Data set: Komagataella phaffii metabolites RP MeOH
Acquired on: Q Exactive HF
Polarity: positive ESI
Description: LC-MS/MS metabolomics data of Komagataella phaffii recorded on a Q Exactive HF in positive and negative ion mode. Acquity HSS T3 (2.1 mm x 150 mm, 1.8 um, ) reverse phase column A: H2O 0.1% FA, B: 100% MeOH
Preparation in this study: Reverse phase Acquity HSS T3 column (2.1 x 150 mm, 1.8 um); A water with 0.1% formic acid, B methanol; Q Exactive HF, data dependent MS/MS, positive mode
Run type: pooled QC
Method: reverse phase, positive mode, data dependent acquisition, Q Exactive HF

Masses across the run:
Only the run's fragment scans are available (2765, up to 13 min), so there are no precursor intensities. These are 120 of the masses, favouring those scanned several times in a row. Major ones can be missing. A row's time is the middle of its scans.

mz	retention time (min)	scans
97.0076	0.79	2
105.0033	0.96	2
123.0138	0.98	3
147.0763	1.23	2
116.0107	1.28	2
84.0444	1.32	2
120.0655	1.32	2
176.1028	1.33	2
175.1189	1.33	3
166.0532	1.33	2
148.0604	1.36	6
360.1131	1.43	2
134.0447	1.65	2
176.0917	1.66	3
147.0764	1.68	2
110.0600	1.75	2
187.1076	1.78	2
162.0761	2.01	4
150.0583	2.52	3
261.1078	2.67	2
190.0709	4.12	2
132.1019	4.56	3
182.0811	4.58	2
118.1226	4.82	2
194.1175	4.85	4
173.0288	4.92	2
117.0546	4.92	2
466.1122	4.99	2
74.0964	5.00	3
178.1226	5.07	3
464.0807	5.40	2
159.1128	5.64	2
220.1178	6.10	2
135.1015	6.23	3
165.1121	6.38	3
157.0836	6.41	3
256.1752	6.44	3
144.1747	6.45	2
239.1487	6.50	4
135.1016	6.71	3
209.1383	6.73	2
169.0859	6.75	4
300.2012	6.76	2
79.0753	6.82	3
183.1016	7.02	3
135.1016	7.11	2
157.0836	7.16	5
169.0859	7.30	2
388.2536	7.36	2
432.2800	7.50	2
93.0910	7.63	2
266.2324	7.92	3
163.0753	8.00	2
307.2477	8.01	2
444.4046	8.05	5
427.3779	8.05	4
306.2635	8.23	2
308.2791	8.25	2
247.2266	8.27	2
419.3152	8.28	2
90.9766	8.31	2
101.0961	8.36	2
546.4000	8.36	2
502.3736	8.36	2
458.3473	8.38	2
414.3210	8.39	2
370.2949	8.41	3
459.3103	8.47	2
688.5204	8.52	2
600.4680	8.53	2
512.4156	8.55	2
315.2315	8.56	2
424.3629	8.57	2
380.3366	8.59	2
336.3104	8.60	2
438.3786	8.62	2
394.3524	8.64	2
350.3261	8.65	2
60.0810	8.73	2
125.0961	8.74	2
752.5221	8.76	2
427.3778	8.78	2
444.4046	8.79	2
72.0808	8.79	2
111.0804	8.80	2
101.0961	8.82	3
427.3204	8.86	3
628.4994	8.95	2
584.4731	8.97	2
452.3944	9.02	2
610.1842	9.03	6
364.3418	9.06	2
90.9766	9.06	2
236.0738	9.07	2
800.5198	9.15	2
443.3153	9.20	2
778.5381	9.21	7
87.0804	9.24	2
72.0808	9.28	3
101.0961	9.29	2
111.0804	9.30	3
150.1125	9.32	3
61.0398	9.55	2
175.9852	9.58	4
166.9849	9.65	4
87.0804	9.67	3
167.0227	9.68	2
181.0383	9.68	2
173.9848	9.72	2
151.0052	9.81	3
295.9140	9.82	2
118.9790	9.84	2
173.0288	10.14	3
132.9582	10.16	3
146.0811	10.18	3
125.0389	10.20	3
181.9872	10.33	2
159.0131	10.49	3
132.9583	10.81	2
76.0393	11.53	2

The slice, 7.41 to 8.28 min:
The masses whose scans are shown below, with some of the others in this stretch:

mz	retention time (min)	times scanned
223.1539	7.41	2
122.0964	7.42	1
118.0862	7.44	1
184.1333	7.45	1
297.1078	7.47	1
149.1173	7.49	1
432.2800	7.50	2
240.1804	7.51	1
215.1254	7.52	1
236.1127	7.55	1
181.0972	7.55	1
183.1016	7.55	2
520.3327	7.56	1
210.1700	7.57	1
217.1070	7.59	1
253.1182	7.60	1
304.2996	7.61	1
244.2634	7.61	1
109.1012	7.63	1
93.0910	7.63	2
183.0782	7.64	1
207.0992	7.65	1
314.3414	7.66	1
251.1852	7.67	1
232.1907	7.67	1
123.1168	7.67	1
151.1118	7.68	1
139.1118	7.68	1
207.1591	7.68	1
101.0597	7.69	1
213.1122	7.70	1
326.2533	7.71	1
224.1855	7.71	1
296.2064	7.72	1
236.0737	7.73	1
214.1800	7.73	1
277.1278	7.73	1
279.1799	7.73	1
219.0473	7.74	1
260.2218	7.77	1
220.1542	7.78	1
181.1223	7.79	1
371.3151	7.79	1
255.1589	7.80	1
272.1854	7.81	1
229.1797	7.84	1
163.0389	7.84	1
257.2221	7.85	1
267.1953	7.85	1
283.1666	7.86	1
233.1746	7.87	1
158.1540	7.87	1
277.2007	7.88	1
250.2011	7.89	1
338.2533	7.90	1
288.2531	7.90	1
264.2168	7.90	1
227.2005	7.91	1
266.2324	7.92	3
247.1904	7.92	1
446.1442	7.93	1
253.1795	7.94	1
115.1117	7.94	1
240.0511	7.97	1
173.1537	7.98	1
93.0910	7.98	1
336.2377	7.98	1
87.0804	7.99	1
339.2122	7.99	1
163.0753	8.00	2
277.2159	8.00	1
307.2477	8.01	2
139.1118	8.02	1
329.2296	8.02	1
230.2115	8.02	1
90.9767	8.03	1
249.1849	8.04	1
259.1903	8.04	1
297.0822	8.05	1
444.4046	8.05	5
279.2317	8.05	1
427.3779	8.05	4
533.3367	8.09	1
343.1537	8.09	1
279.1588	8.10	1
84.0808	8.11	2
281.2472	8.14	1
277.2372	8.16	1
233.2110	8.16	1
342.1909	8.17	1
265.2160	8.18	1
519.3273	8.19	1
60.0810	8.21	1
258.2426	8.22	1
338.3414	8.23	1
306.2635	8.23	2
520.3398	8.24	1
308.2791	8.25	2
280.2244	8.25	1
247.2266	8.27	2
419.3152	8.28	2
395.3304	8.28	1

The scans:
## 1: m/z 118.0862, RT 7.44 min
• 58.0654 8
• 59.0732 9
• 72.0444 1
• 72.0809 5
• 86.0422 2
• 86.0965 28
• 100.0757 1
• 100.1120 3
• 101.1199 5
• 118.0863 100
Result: Composition C5H12NO2+; not identified further.

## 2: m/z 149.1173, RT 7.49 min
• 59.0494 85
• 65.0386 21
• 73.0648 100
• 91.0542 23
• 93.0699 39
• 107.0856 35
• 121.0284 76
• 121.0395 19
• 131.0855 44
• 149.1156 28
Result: C7H17O3+; most likely C7H16O3 as [M+H]+. No structure assigned.

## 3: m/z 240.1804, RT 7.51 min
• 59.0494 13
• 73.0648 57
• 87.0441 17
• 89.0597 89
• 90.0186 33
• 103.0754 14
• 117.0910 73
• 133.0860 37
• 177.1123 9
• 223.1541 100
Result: Composition C10H26NO5+; not identified further. (p = 1.00).
Assigned peaks:
  223.1541 = C10H23O5+ loss of NH3
  177.1123 = C8H17O4+
  117.0910 = C6H13O2+
  103.0754 = C5H11O2+
  89.0597 = C4H9O2+
  87.0441 = C4H7O2+
  73.0648 = C4H9O+
  59.0494 = C3H7O+

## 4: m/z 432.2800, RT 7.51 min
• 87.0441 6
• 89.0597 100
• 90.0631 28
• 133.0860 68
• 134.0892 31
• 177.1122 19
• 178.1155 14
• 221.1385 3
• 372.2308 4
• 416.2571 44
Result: Likely Nonaethylene glycol, OCCOCCOCCOCCOCCOCCOCCOCCOCCO (C18H38O10, [M+NH4]+). (p = 0.87).
Assigned peaks:
  177.1122 = C8H17O4+
  133.0860 = C6H13O3+
  89.0597 = C4H9O2+
  87.0441 = C4H7O2+
Candidates for C18H38O10 [M+NH4]+, with the chance of each:
  Nonaethylene glycol, OCCOCCOCCOCCOCCOCCOCCOCCOCCO: 0.87
  something else: 0.13

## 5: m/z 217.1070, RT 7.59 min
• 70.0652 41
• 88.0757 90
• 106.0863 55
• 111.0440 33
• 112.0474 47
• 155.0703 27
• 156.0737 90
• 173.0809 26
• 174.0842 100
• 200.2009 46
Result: Small ions: 173.0809 C8H13O4+, 155.0703 C8H11O3+, 111.0440 C6H7O2+, 106.0863 C4H12NO2+, 88.0757 C4H10NO+, 70.0652 C4H8N+.

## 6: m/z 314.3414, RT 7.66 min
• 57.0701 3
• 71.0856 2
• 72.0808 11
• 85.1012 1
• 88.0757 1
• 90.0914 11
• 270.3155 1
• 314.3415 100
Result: [M]+ of C20H44NO; probably hexadecyl-(2-hydroxyethyl)-dimethylazanium, CCCCCCCCCCCCCCCC[N+](C)(C)CCO or a near isomer. (p = 0.74). Likely class: Organonitrogen compounds.
Assigned peaks:
  314.3415 = precursor
  270.3155 = C18H40N+ loss of C2H4O
  90.0914 = C4H12NO+
  88.0757 = C4H10NO+
  85.1012 = C6H13+
  72.0808 = C4H10N+
  71.0856 = C5H11+
  57.0701 = C4H9+

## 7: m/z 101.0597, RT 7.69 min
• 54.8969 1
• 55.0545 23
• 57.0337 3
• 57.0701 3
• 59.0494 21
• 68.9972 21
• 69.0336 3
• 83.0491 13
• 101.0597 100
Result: C5H9O2+; most likely C5H8O2 as [M+H]+. No structure assigned. (p = 0.89).
Assigned peaks:
  101.0597 = precursor
  83.0491 = C5H7O+ loss of H2O
  69.0336 = C4H5O+ loss of CH4O
  59.0494 = C3H7O+ loss of C2H2O
  57.0701 = C4H9+ loss of CO2
  57.0337 = C3H5O+ loss of C2H4O
  55.0545 = C4H7+ loss of CH2O2
Candidates, with the chance of each:
  5-valerolactone, O=C1CCCCO1 as [M+H]+: 0.34
  4-Hydroxyisovaleric acid, CC(CO)CC(=O)O as [M+H-H2O]+: 0.04
  Gamma-Valerolactone, CC1CCC(=O)O1 as [M+H]+: 0.03
  something else: 0.59

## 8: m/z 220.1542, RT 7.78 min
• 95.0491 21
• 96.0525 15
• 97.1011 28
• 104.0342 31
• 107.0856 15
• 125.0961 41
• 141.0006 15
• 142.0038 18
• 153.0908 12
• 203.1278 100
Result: Composition C10H22NO4+; not identified further. (p = 0.97).
Assigned peaks:
  203.1278 = C10H19O4+ loss of NH3
  153.0908 = C9H13O2+
  125.0961 = C8H13O+
  107.0856 = C8H11+
  104.0342 = C3H6NO3+
  97.1011 = C7H13+
  95.0491 = C6H7O+

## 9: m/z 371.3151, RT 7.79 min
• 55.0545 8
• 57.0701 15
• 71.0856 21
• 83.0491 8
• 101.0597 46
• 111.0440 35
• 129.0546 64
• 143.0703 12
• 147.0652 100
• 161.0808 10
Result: C22H42O4, seen as [M+H]+. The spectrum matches Di(2-ethylhexyl) adipate, CCCCC(CC)COC(=O)CCCCC(=O)OCC(CC)CCCC (MSI level 2).
Assigned peaks:
  161.0808 = C7H13O4+
  147.0652 = C6H11O4+
  143.0703 = C7H11O3+
  129.0546 = C6H9O3+
  111.0440 = C6H7O2+
  101.0597 = C5H9O2+
  71.0856 = C5H11+
  57.0701 = C4H9+
  55.0545 = C4H7+

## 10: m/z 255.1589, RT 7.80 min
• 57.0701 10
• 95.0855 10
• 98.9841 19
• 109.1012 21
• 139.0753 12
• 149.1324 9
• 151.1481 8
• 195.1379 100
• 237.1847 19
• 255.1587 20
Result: C14H23O4+; most likely C14H22O4 as [M+H]+. No structure assigned. (p = 0.88).
Assigned peaks:
  255.1587 = precursor
  195.1379 = C12H19O2+ loss of C2H4O2
  151.1481 = C11H19+
  149.1324 = C11H17+
  139.0753 = C8H11O2+
  109.1012 = C8H13+
  95.0855 = C7H11+
  57.0701 = C4H9+

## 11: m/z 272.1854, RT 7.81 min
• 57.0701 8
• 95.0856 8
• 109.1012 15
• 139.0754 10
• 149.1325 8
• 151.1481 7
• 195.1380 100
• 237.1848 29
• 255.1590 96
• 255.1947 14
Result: Comes out with scan 10, and together they fit one molecule, C14H22O4, as [M+H]+ there and [M+NH4]+ here. So this ion is probably C14H26NO4+.
Assigned peaks:
  255.1590 = C14H23O4+ loss of NH3
  195.1380 = C12H19O2+ loss of C2H7NO2
  151.1481 = C11H19+
  149.1325 = C11H17+
  139.0754 = C8H11O2+
  109.1012 = C8H13+
  95.0856 = C7H11+
  57.0701 = C4H9+

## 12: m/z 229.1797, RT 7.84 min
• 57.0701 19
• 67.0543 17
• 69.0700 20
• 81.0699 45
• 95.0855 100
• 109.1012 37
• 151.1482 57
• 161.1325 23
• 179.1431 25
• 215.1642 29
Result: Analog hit: FA 12:1;O | [M+H]+ | delta +14.0157 | +CH2. 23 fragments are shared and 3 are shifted. So [M+H]+ of C13H24O3. Treat the relationship as a lead only.
Assigned peaks:
  179.1431 = C12H19O+
  161.1325 = C12H17+
  151.1482 = C11H19+ loss of C2H6O3
  109.1012 = C8H13+
  95.0855 = C7H11+
  81.0699 = C6H9+
  69.0700 = C5H9+
  67.0543 = C5H7+
  57.0701 = C4H9+

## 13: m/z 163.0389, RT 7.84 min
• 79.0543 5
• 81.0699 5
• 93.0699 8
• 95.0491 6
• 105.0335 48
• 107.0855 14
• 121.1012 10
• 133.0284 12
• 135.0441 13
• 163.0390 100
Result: Composition C9H7O3+; not identified further. (p = 0.99).
Assigned peaks:
  163.0390 = precursor
  135.0441 = C8H7O2+ loss of CO
  133.0284 = C8H5O2+ loss of CH2O
  105.0335 = C7H5O+ loss of C2H2O2
  79.0543 = C6H7+ loss of C3O3

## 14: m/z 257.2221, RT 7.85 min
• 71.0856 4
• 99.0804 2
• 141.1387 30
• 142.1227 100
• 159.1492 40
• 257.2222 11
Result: Composition C14H29N2O2+; not identified further. (p = 0.98).
Assigned peaks:
  257.2222 = precursor
  159.1492 = C8H19N2O+ loss of C6H10O
  142.1227 = C8H16NO+
  141.1387 = C8H17N2+
  71.0856 = C5H11+

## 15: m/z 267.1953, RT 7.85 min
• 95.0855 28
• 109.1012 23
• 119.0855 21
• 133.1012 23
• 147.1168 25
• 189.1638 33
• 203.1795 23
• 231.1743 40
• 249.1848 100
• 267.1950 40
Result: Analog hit: 12,15-dihydroxy-7-methyl-8-oxabicyclo[11.3.0]hexadeca-2,10-dien-9-one | CC1CCCC=CC2CC(O)CC2C(O)C=CC(=O)O1 | [M+H-H2O]+ | delta +4.0313 | +H4. (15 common, 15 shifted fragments) That gives C16H27O3+. The formula is firmer than the structure.
Assigned peaks:
  267.1950 = precursor
  249.1848 = C16H25O2+ loss of H2O
  231.1743 = C16H23O+ loss of 2 H2O
  203.1795 = C15H23+ loss of CH2O2 + H2O
  189.1638 = C14H21+ loss of C2H6O3
  147.1168 = C11H15+
  133.1012 = C10H13+
  119.0855 = C9H11+
  109.1012 = C8H13+
  95.0855 = C7H11+

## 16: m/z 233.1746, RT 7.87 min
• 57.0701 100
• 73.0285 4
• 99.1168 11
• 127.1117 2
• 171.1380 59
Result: C12H25O4+; most likely C12H24O4 as [M+H]+. No structure assigned. (p = 0.97).
Assigned peaks:
  171.1380 = C10H19O2+ loss of C2H6O2
  99.1168 = C7H15+
  57.0701 = C4H9+

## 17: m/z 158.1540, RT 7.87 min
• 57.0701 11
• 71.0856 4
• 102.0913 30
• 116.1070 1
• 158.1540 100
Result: C9H20NO+; most likely C9H19NO as [M+H]+. No structure assigned. (p = 0.97).
Assigned peaks:
  158.1540 = precursor
  102.0913 = C5H12NO+ loss of C4H8
  71.0856 = C5H11+ loss of C4H9NO
  57.0701 = C4H9+

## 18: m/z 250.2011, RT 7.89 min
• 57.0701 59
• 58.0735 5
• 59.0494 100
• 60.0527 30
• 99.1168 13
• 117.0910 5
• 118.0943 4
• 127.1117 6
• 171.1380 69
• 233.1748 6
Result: Elutes with scan 16, and together they fit one molecule, C12H24O4, as [M+H]+ there and [M+NH4]+ here. So this ion is probably C12H28NO4+.
Assigned peaks:
  233.1748 = C12H25O4+ loss of NH3
  171.1380 = C10H19O2+
  127.1117 = C8H15O+
  117.0910 = C6H13O2+
  99.1168 = C7H15+
  59.0494 = C3H7O+
  57.0701 = C4H9+

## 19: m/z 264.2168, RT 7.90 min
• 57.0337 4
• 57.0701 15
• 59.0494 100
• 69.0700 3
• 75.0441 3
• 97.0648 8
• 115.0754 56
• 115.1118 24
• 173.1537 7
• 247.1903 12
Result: C13H30NO4+; most likely C13H26O4 as [M+NH4]+. No structure assigned. (p = 0.95).
Assigned peaks:
  247.1903 = C13H27O4+ loss of NH3
  173.1537 = C10H21O2+ loss of C3H9NO2
  115.1118 = C7H15O+
  115.0754 = C6H11O2+
  97.0648 = C6H9O+
  59.0494 = C3H7O+
  57.0701 = C4H9+

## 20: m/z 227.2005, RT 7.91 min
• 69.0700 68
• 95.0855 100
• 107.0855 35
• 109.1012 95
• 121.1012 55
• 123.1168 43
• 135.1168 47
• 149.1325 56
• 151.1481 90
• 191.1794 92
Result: C14H27O2+; most likely C14H26O2 as [M+H]+. No structure assigned. (p = 0.96).
Assigned peaks:
  191.1794 = C14H23+ loss of 2 H2O
  151.1481 = C11H19+ loss of C3H8O2
  149.1325 = C11H17+
  123.1168 = C9H15+
  121.1012 = C9H13+
  109.1012 = C8H13+
  107.0855 = C8H11+
  95.0855 = C7H11+
  69.0700 = C5H9+

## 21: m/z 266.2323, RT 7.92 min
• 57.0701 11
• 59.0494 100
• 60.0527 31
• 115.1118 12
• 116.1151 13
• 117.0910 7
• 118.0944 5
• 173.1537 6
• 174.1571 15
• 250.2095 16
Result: C13H32NO4+; most likely C13H28O4 as [M+NH4]+. No structure assigned. (p = 0.97).
Assigned peaks:
  173.1537 = C10H21O2+
  117.0910 = C6H13O2+
  115.1118 = C7H15O+
  59.0494 = C3H7O+
  57.0701 = C4H9+
Candidates for C13H28O4 [M+NH4]+, with the chance of each:
  3-[3-(3-butoxypropoxy)propoxy]propan-1-ol, CCCCOCCCOCCCOCCCO: 0.07
  Tri(propylene glycol) butyl ether, CCCCOCC(C)OCC(C)OCC(C)O: 0.03
  something else: 0.90

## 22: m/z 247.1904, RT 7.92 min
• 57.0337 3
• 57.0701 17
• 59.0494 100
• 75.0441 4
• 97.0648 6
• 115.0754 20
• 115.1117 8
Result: Comes out with scan 19, and together they fit one molecule, C13H26O4, as [M+NH4]+ there and [M+H]+ here. That would make the ion C13H27O4+.
Assigned peaks:
  115.1117 = C7H15O+
  115.0754 = C6H11O2+
  97.0648 = C6H9O+
  59.0494 = C3H7O+
  57.0701 = C4H9+

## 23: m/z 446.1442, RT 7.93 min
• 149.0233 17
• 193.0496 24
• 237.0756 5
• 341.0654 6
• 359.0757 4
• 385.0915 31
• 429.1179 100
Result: C22H24NO9+; most likely C22H20O9 as [M+NH4]+. No structure assigned. (p = 0.97).
Assigned peaks:
  429.1179 = C22H21O9+ loss of NH3
  385.0915 = C20H17O8+ loss of C2H7NO
  341.0654 = C18H13O7+
  237.0756 = C12H13O5+
  193.0496 = C10H9O4+
  149.0233 = C8H5O3+
Candidates for C22H20O9 [M+NH4]+, with the chance of each:
  O=C1OCCOCCOC(=O)c2ccc(cc2)C(=O)OCCOC(=O)c2ccc1cc2: 0.26
  O=C1OCCOCCOC(=O)c2cccc(c2)C(=O)OCCOC(=O)c2cccc1c2: 0.12
  O=C1OCCOCCOC(=O)c2ccccc2C(=O)OCCOC(=O)c2ccccc21: 0.09
  something else: 0.53

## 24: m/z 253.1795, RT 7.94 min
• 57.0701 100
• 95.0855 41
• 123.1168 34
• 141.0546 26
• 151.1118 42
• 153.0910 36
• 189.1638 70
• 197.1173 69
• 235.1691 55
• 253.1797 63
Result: Composition C15H25O3+; not identified further. (p = 1.00).
Assigned peaks:
  253.1797 = precursor
  235.1691 = C15H23O2+ loss of H2O
  197.1173 = C11H17O3+ loss of C4H8
  189.1638 = C14H21+ loss of CH2O2 + H2O
  153.0910 = C9H13O2+
  151.1118 = C10H15O+
  141.0546 = C7H9O3+
  123.1168 = C9H15+
  95.0855 = C7H11+
  57.0701 = C4H9+

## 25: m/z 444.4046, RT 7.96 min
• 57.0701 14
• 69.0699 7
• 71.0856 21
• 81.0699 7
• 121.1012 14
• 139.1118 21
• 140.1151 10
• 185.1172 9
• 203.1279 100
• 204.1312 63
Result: C26H54NO4+; most likely C26H50O4 as [M+NH4]+. No structure assigned. (p = 0.97).
Assigned peaks:
  203.1279 = C10H19O4+
  185.1172 = C10H17O3+
  139.1118 = C9H15O+
  121.1012 = C9H13+
  81.0699 = C6H9+
  71.0856 = C5H11+
  69.0699 = C5H9+
  57.0701 = C4H9+
Candidates for C26H50O4 [M+NH4]+, with the chance of each:
  bis (2ethylhexyl) sebacate, CCCCC(CC)COC(=O)CCCCCCCCC(=O)OCC(CC)CCCC: 0.07
  Dioctyl sebacate, CCCCCCCCOC(=O)CCCCCCCCC(=O)OCCCCCCCC: 0.07
  bis(6-methylheptyl) decanedioate, CC(C)CCCCCOC(=O)CCCCCCCCC(=O)OCCCCCC(C)C: 0.04
  10-O-(2-ethylhexyl) 1-O-octyl decanedioate, CCCCCCCCOC(=O)CCCCCCCCC(=O)OCC(CC)CCCC: 0.04
  something else: 0.78

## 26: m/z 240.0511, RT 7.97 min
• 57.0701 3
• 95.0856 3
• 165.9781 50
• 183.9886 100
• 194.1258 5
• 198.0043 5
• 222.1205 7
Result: C11H14NOS2+; most likely C11H13NOS2 as [M+H]+. No structure assigned. (p = 0.99).
Assigned peaks:
  198.0043 = C8H8NOS2+ loss of C3H6
  183.9886 = C7H6NOS2+ loss of C4H8
  165.9781 = C7H4NS2+ loss of C4H10O

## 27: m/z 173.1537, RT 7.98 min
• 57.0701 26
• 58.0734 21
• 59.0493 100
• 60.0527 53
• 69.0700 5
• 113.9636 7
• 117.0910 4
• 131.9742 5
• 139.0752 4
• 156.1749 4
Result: C10H21O2+; most likely C10H20O2 as [M+H]+. No structure assigned. (p = 0.82).
Assigned peaks:
  69.0700 = C5H9+
  59.0493 = C3H7O+
  57.0701 = C4H9+
Candidates for C10H20O2 [M+H]+, with the chance of each:
  Heptanal propyleneglycol acetal, CCCCCCC1OCC(C)O1: 0.32
  something else: 0.68

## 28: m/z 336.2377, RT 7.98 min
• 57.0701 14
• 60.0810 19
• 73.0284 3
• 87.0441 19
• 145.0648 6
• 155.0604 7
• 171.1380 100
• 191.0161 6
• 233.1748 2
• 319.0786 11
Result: Tentatively 2-[2-(2-acetyloxyethoxy)ethoxy]ethyl 2-ethylhexanoate, CCCCC(CC)C(=O)OCCOCCOCCOC(C)=O or a related isomer (C16H30O6, [M+NH4]+). (p = 0.52).
Assigned peaks:
  171.1380 = C10H19O2+
  145.0648 = C10H9O+
  87.0441 = C4H7O2+
  57.0701 = C4H9+
Candidates for C16H30O6 [M+NH4]+, with the chance of each:
  2-[2-(2-acetyloxyethoxy)ethoxy]ethyl 2-ethylhexanoate, CCCCC(CC)C(=O)OCCOCCOCCOC(C)=O: 0.41
  something else: 0.59

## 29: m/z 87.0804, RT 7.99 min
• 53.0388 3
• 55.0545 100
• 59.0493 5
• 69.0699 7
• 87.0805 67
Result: C5H11O+; most likely C5H10O as [M+H]+. No structure assigned. (p = 1.00).
Assigned peaks:
  87.0805 = precursor
  69.0699 = C5H9+ loss of H2O
  59.0493 = C3H7O+ loss of C2H4
  55.0545 = C4H7+ loss of CH4O
Candidates for C5H10O [M+H]+, with the chance of each:
  Pentanal, CCCCC=O: 0.06
  2-Pentanone, CCCC(C)=O: 0.05
  Isovaleraldehyde, CC(C)CC=O: 0.05
  something else: 0.84

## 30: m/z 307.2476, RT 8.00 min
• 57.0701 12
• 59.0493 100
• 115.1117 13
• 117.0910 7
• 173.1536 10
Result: C16H35O5+; most likely C16H34O5 as [M+H]+. No structure assigned. (p = 0.99).
Assigned peaks:
  173.1536 = C10H21O2+
  117.0910 = C6H13O2+
  115.1117 = C7H15O+
  59.0493 = C3H7O+
  57.0701 = C4H9+

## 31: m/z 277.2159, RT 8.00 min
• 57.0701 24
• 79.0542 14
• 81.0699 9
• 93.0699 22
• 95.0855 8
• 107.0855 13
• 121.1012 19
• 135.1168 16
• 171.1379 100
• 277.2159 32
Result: Composition C18H29O2+; not identified further. (p = 0.98).
Assigned peaks:
  277.2159 = precursor
  171.1379 = C10H19O2+
  135.1168 = C10H15+
  121.1012 = C9H13+
  107.0855 = C8H11+
  95.0855 = C7H11+
  93.0699 = C7H9+
  81.0699 = C6H9+
  79.0542 = C6H7+
  57.0701 = C4H9+

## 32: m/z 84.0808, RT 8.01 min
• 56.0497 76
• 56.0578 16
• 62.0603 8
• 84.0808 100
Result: C5H10N+; most likely C5H9N as [M+H]+. No structure assigned. (p = 0.97).
Assigned peaks:
  84.0808 = precursor
  56.0497 = C3H6N+ loss of C2H4
Candidates for C5H9N [M+H]+, with the chance of each:
  Pentanenitrile, CCCCC#N: 0.33
  2-Methylbutyronitrile, CCC(C)C#N: 0.06
  something else: 0.61

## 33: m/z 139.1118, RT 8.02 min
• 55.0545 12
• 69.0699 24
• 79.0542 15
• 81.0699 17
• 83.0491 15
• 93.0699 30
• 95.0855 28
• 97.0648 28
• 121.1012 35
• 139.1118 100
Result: Composition C9H15O+; not identified further. (p = 1.00).
Assigned peaks:
  139.1118 = precursor
  121.1012 = C9H13+ loss of H2O
  97.0648 = C6H9O+ loss of C3H6
  95.0855 = C7H11+ loss of C2H4O
  93.0699 = C7H9+ loss of C2H6O
  83.0491 = C5H7O+ loss of C4H8
  81.0699 = C6H9+ loss of C3H6O
  79.0542 = C6H7+ loss of C3H8O
  69.0699 = C5H9+ loss of C4H6O
  55.0545 = C4H7+ loss of C5H8O

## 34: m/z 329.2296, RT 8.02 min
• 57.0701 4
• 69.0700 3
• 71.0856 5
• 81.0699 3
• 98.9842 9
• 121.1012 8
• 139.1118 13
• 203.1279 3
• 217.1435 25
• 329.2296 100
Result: Elutes with scan 30, and the two masses fit one molecule, C16H34O5, as [M+H]+ there and [M+Na]+ here. That would make the ion C16H34NaO5+.
Assigned peaks:
  329.2296 = precursor
  217.1435 = C11H21O4+
  203.1279 = C10H19O4+
  139.1118 = C9H15O+
  121.1012 = C9H13+
  81.0699 = C6H9+
  71.0856 = C5H11+
  69.0700 = C5H9+
  57.0701 = C4H9+

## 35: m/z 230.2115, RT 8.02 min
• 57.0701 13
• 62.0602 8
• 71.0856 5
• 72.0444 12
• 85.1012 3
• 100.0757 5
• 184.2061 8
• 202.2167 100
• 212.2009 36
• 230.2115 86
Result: C13H28NO2+; most likely C13H27NO2 as [M+H]+. No structure assigned. (p = 0.95).
Assigned peaks:
  230.2115 = precursor
  212.2009 = C13H26NO+ loss of H2O
  202.2167 = C12H28NO+ loss of CO
  184.2061 = C12H26N+ loss of CH2O2
  100.0757 = C5H10NO+
  72.0444 = C3H6NO+
  71.0856 = C5H11+
  62.0602 = C2H8NO+
  57.0701 = C4H9+

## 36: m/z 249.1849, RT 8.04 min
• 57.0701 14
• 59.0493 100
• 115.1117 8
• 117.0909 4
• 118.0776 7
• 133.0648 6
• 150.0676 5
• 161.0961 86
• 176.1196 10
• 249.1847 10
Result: Composition C16H25O2+; not identified further. (p = 0.98).
Assigned peaks:
  249.1847 = precursor
  176.1196 = C12H16O+•
  161.0961 = C11H13O+ loss of C5H12O
  133.0648 = C9H9O+
  117.0909 = C6H13O2+
  115.1117 = C7H15O+
  59.0493 = C3H7O+
  57.0701 = C4H9+

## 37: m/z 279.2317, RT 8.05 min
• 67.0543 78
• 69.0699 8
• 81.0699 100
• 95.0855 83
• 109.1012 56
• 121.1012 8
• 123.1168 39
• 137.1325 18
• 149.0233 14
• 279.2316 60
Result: Composition C18H31O2+; not identified further. (p = 1.00). Likely class: Fatty Acyls.
Assigned peaks:
  279.2316 = precursor
  137.1325 = C10H17+
  123.1168 = C9H15+
  121.1012 = C9H13+
  109.1012 = C8H13+
  95.0855 = C7H11+
  81.0699 = C6H9+
  69.0699 = C5H9+
  67.0543 = C5H7+

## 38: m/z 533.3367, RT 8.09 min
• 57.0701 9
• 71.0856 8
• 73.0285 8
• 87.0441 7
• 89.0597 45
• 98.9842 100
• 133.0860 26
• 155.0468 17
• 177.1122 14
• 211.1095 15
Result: Tentative composition C24H55O8P2+. (p = 0.80).
Assigned peaks:
  211.1095 = C8H20O4P+
  177.1122 = C8H17O4+
  155.0468 = C4H12O4P+
  133.0860 = C6H13O3+
  98.9842 = H4O4P+
  89.0597 = C4H9O2+
  87.0441 = C4H7O2+
  73.0285 = C3H5O2+
  71.0856 = C5H11+
  57.0701 = C4H9+

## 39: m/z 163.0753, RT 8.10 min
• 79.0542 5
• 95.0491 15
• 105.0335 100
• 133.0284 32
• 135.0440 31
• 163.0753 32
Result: Composition C10H11O2+; not identified further. Possibly formed in the source. (p = 1.00).
Assigned peaks:
  163.0753 = precursor
  135.0440 = C8H7O2+ loss of C2H4
  133.0284 = C8H5O2+ loss of C2H6
  105.0335 = C7H5O+ loss of C3H6O
  95.0491 = C6H7O+ loss of C4H4O
  79.0542 = C6H7+ loss of C4H4O2

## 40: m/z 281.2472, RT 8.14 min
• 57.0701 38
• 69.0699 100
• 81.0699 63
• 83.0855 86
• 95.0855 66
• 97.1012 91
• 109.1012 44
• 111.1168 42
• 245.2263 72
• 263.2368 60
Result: Composition C18H33O2+; not identified further. (p = 1.00).
Assigned peaks:
  263.2368 = C18H31O+ loss of H2O
  245.2263 = C18H29+ loss of 2 H2O
  111.1168 = C8H15+
  109.1012 = C8H13+
  97.1012 = C7H13+
  95.0855 = C7H11+
  83.0855 = C6H11+
  81.0699 = C6H9+
  69.0699 = C5H9+
  57.0701 = C4H9+

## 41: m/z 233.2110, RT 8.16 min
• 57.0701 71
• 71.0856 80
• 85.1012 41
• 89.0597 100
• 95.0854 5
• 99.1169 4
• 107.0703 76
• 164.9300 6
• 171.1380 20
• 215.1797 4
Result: C13H29O3+; most likely C13H28O3 as [M+H]+. No structure assigned. (p = 0.95). Likely class: Organooxygen compounds.
Assigned peaks:
  171.1380 = C10H19O2+
  107.0703 = C4H11O3+
  95.0854 = C7H11+
  85.1012 = C6H13+
  71.0856 = C5H11+
  57.0701 = C4H9+
Candidates for C13H28O3 [M+H]+, with the chance of each:
  2-(2-nonoxyethoxy)ethanol, CCCCCCCCCOCCOCCO: 0.33
  2-[2-(7-methyloctoxy)ethoxy]ethanol, CC(C)CCCCCCOCCOCCO: 0.03
  something else: 0.64

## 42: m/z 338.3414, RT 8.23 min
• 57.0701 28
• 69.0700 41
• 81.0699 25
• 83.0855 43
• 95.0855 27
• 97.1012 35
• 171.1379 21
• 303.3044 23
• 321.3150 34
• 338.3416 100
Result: C22H44NO+; most likely C22H43NO as [M+H]+. No structure assigned. (p = 0.94).
Assigned peaks:
  338.3416 = precursor
  321.3150 = C22H41O+ loss of NH3
  303.3044 = C22H39+ loss of H2O + NH3
  97.1012 = C7H13+
  95.0855 = C7H11+
  83.0855 = C6H11+
  81.0699 = C6H9+
  69.0700 = C5H9+
  57.0701 = C4H9+

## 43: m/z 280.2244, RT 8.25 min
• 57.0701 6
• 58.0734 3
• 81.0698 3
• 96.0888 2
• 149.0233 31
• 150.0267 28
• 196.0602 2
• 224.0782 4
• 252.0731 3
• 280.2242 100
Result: Composition C15H31NNaO2+; not identified further. Another ion of the same compound would help confirm this.

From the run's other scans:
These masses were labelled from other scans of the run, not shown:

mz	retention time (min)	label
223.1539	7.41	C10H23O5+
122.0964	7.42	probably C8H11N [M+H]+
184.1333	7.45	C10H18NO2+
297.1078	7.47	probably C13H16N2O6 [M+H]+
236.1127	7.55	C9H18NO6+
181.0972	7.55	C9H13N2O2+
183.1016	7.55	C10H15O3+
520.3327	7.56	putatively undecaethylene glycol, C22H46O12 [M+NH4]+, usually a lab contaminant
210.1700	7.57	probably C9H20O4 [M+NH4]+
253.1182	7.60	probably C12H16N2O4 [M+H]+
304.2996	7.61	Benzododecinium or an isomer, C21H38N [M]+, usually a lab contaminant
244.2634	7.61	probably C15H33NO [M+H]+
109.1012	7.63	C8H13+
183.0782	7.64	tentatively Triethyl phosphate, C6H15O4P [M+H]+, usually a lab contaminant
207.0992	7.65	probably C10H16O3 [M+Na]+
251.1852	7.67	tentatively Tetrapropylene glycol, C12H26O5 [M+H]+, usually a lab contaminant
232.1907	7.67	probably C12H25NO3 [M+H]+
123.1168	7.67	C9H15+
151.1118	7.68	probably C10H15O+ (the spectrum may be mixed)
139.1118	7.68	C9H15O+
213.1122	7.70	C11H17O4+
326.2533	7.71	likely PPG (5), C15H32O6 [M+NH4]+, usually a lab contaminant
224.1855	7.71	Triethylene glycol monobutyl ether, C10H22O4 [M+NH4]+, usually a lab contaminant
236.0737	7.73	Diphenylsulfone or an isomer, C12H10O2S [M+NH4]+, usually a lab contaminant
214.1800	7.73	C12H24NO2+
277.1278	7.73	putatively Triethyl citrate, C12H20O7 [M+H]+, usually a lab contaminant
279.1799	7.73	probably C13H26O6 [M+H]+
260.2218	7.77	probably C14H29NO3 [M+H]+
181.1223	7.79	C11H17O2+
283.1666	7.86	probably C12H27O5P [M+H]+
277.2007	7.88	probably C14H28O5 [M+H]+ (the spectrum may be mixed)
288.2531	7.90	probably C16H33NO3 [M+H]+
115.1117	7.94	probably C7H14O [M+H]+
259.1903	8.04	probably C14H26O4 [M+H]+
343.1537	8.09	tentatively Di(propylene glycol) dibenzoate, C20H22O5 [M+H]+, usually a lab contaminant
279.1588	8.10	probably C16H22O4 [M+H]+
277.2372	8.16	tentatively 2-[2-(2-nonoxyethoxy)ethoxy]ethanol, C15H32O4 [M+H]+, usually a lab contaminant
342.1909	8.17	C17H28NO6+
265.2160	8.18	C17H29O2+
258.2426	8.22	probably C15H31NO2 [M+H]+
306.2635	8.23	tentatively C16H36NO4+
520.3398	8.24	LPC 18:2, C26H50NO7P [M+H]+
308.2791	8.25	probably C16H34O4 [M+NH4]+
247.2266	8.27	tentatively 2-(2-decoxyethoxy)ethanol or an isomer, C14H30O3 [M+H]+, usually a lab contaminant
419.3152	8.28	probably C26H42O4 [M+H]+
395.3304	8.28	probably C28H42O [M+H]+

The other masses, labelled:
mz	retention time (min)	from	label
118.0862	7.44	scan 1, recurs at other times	probably C5H12NO2+ (perhaps background, or a peak's tail)
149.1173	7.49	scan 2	probably C7H16O3 [M+H]+
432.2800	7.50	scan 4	likely Nonaethylene glycol, C18H38O10 [M+NH4]+, usually a lab contaminant
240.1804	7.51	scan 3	C10H26NO5+
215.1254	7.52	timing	probably [M+Na]+ of the molecule that gives 210.1700 (C9H20O4)
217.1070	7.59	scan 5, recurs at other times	not assigned (perhaps background, or a peak's tail)
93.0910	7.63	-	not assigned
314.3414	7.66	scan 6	likely hexadecyl-(2-hydroxyethyl)-dimethylazanium or an isomer, C20H44NO [M]+, usually a lab contaminant
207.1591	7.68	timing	probably [M+H]+ of the molecule that gives 224.1855 (Triethylene glycol monobutyl ether), usually a lab contaminant
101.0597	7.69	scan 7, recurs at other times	probably C5H8O2 [M+H]+ (perhaps background, or a peak's tail)
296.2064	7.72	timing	probably [M+NH4]+ of the molecule that gives 279.1799 (C13H26O6)
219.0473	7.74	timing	probably [M+H]+ of the molecule that gives 236.0737 (Diphenylsulfone or an isomer), usually a lab contaminant
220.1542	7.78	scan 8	C10H22NO4+
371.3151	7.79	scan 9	putatively Di(2-ethylhexyl) adipate, C22H42O4 [M+H]+, usually a lab contaminant
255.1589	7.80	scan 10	probably C14H22O4 [M+H]+
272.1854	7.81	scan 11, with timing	probably [M+NH4]+ of the molecule that gives 255.1589 (C14H22O4)
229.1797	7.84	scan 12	probably C13H24O3 [M+H]+
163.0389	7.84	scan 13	C9H7O3+
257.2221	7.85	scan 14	C14H29N2O2+
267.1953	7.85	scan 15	C16H27O3+
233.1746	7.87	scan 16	probably C12H24O4 [M+H]+
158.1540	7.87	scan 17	probably C9H19NO [M+H]+
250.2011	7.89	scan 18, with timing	probably [M+NH4]+ of the molecule that gives 233.1746 (C12H24O4)
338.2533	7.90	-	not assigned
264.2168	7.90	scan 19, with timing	probably [M+NH4]+ of the molecule that gives 247.1904 (C13H26O4)
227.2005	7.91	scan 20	probably C14H26O2 [M+H]+
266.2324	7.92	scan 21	probably C13H28O4 [M+NH4]+
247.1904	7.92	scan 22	probably C13H26O4 [M+H]+
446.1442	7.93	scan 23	probably C22H20O9 [M+NH4]+
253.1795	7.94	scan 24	C15H25O3+
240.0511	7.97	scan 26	probably C11H13NOS2 [M+H]+
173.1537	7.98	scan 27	probably C10H20O2 [M+H]+
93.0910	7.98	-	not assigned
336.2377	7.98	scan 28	tentatively 2-[2-(2-acetyloxyethoxy)ethoxy]ethyl 2-ethylhexanoate or an isomer, C16H30O6 [M+NH4]+, usually a lab contaminant
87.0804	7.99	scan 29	probably C5H10O [M+H]+
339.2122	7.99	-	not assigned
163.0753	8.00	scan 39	C10H11O2+
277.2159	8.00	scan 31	C18H29O2+
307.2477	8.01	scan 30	probably C16H34O5 [M+H]+
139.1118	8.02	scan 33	C9H15O+
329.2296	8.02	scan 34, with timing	probably [M+Na]+ of the molecule that gives 307.2477 (C16H34O5)
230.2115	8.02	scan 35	probably C13H27NO2 [M+H]+
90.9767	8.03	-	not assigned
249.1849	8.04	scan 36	C16H25O2+
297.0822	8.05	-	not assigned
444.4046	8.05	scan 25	probably C26H50O4 [M+NH4]+
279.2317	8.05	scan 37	C18H31O2+
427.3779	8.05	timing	probably [M+H]+ of the molecule that gives 444.4046 (C26H50O4)
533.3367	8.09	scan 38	tentatively C24H55O8P2+
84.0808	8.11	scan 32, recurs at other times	probably C5H9N [M+H]+ (perhaps background, or a peak's tail)
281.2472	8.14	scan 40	C18H33O2+
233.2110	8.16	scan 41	probably C13H28O3 [M+H]+
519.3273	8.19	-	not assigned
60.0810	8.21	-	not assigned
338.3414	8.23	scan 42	probably C22H43NO [M+H]+
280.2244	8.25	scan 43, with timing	probably [M+Na]+ of the molecule that gives 258.2426 (C15H31NO2)

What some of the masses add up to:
- At 7.57 min, 2 masses probably come from one molecule, C9H20O4: 210.1700 [M+NH4]+ and 215.1254 [M+Na]+.
- At 7.71 min, 2 masses probably come from one molecule, Triethylene glycol monobutyl ether (C10H22O4), usually a lab contaminant: 224.1855 [M+NH4]+ and 207.1591 [M+H]+.
- At 7.73 min, 2 masses probably come from one molecule, Diphenylsulfone or an isomer (C12H10O2S), usually a lab contaminant: 236.0737 [M+NH4]+ and 219.0473 [M+H]+.
- At 7.73 min, 2 masses probably come from one molecule, C13H26O6: 279.1799 [M+H]+ and 296.2064 [M+NH4]+.
- At 7.80 min, 2 masses probably come from one molecule, C14H22O4: 255.1589 [M+H]+ and 272.1854 [M+NH4]+.
- At 7.87 min, 2 masses probably come from one molecule, C12H24O4: 233.1746 [M+H]+ and 250.2011 [M+NH4]+.
- At 7.92 min, 2 masses probably come from one molecule, C13H26O4: 247.1904 [M+H]+ and 264.2168 [M+NH4]+.
- At 8.01 min, 2 masses probably come from one molecule, C16H34O5: 307.2477 [M+H]+ and 329.2296 [M+Na]+.
- At 8.05 min, 2 masses probably come from one molecule, C26H50O4: 444.4046 [M+NH4]+ and 427.3779 [M+H]+.
- At 8.22 min, 2 masses probably come from one molecule, C15H31NO2: 258.2426 [M+H]+ and 280.2244 [M+Na]+.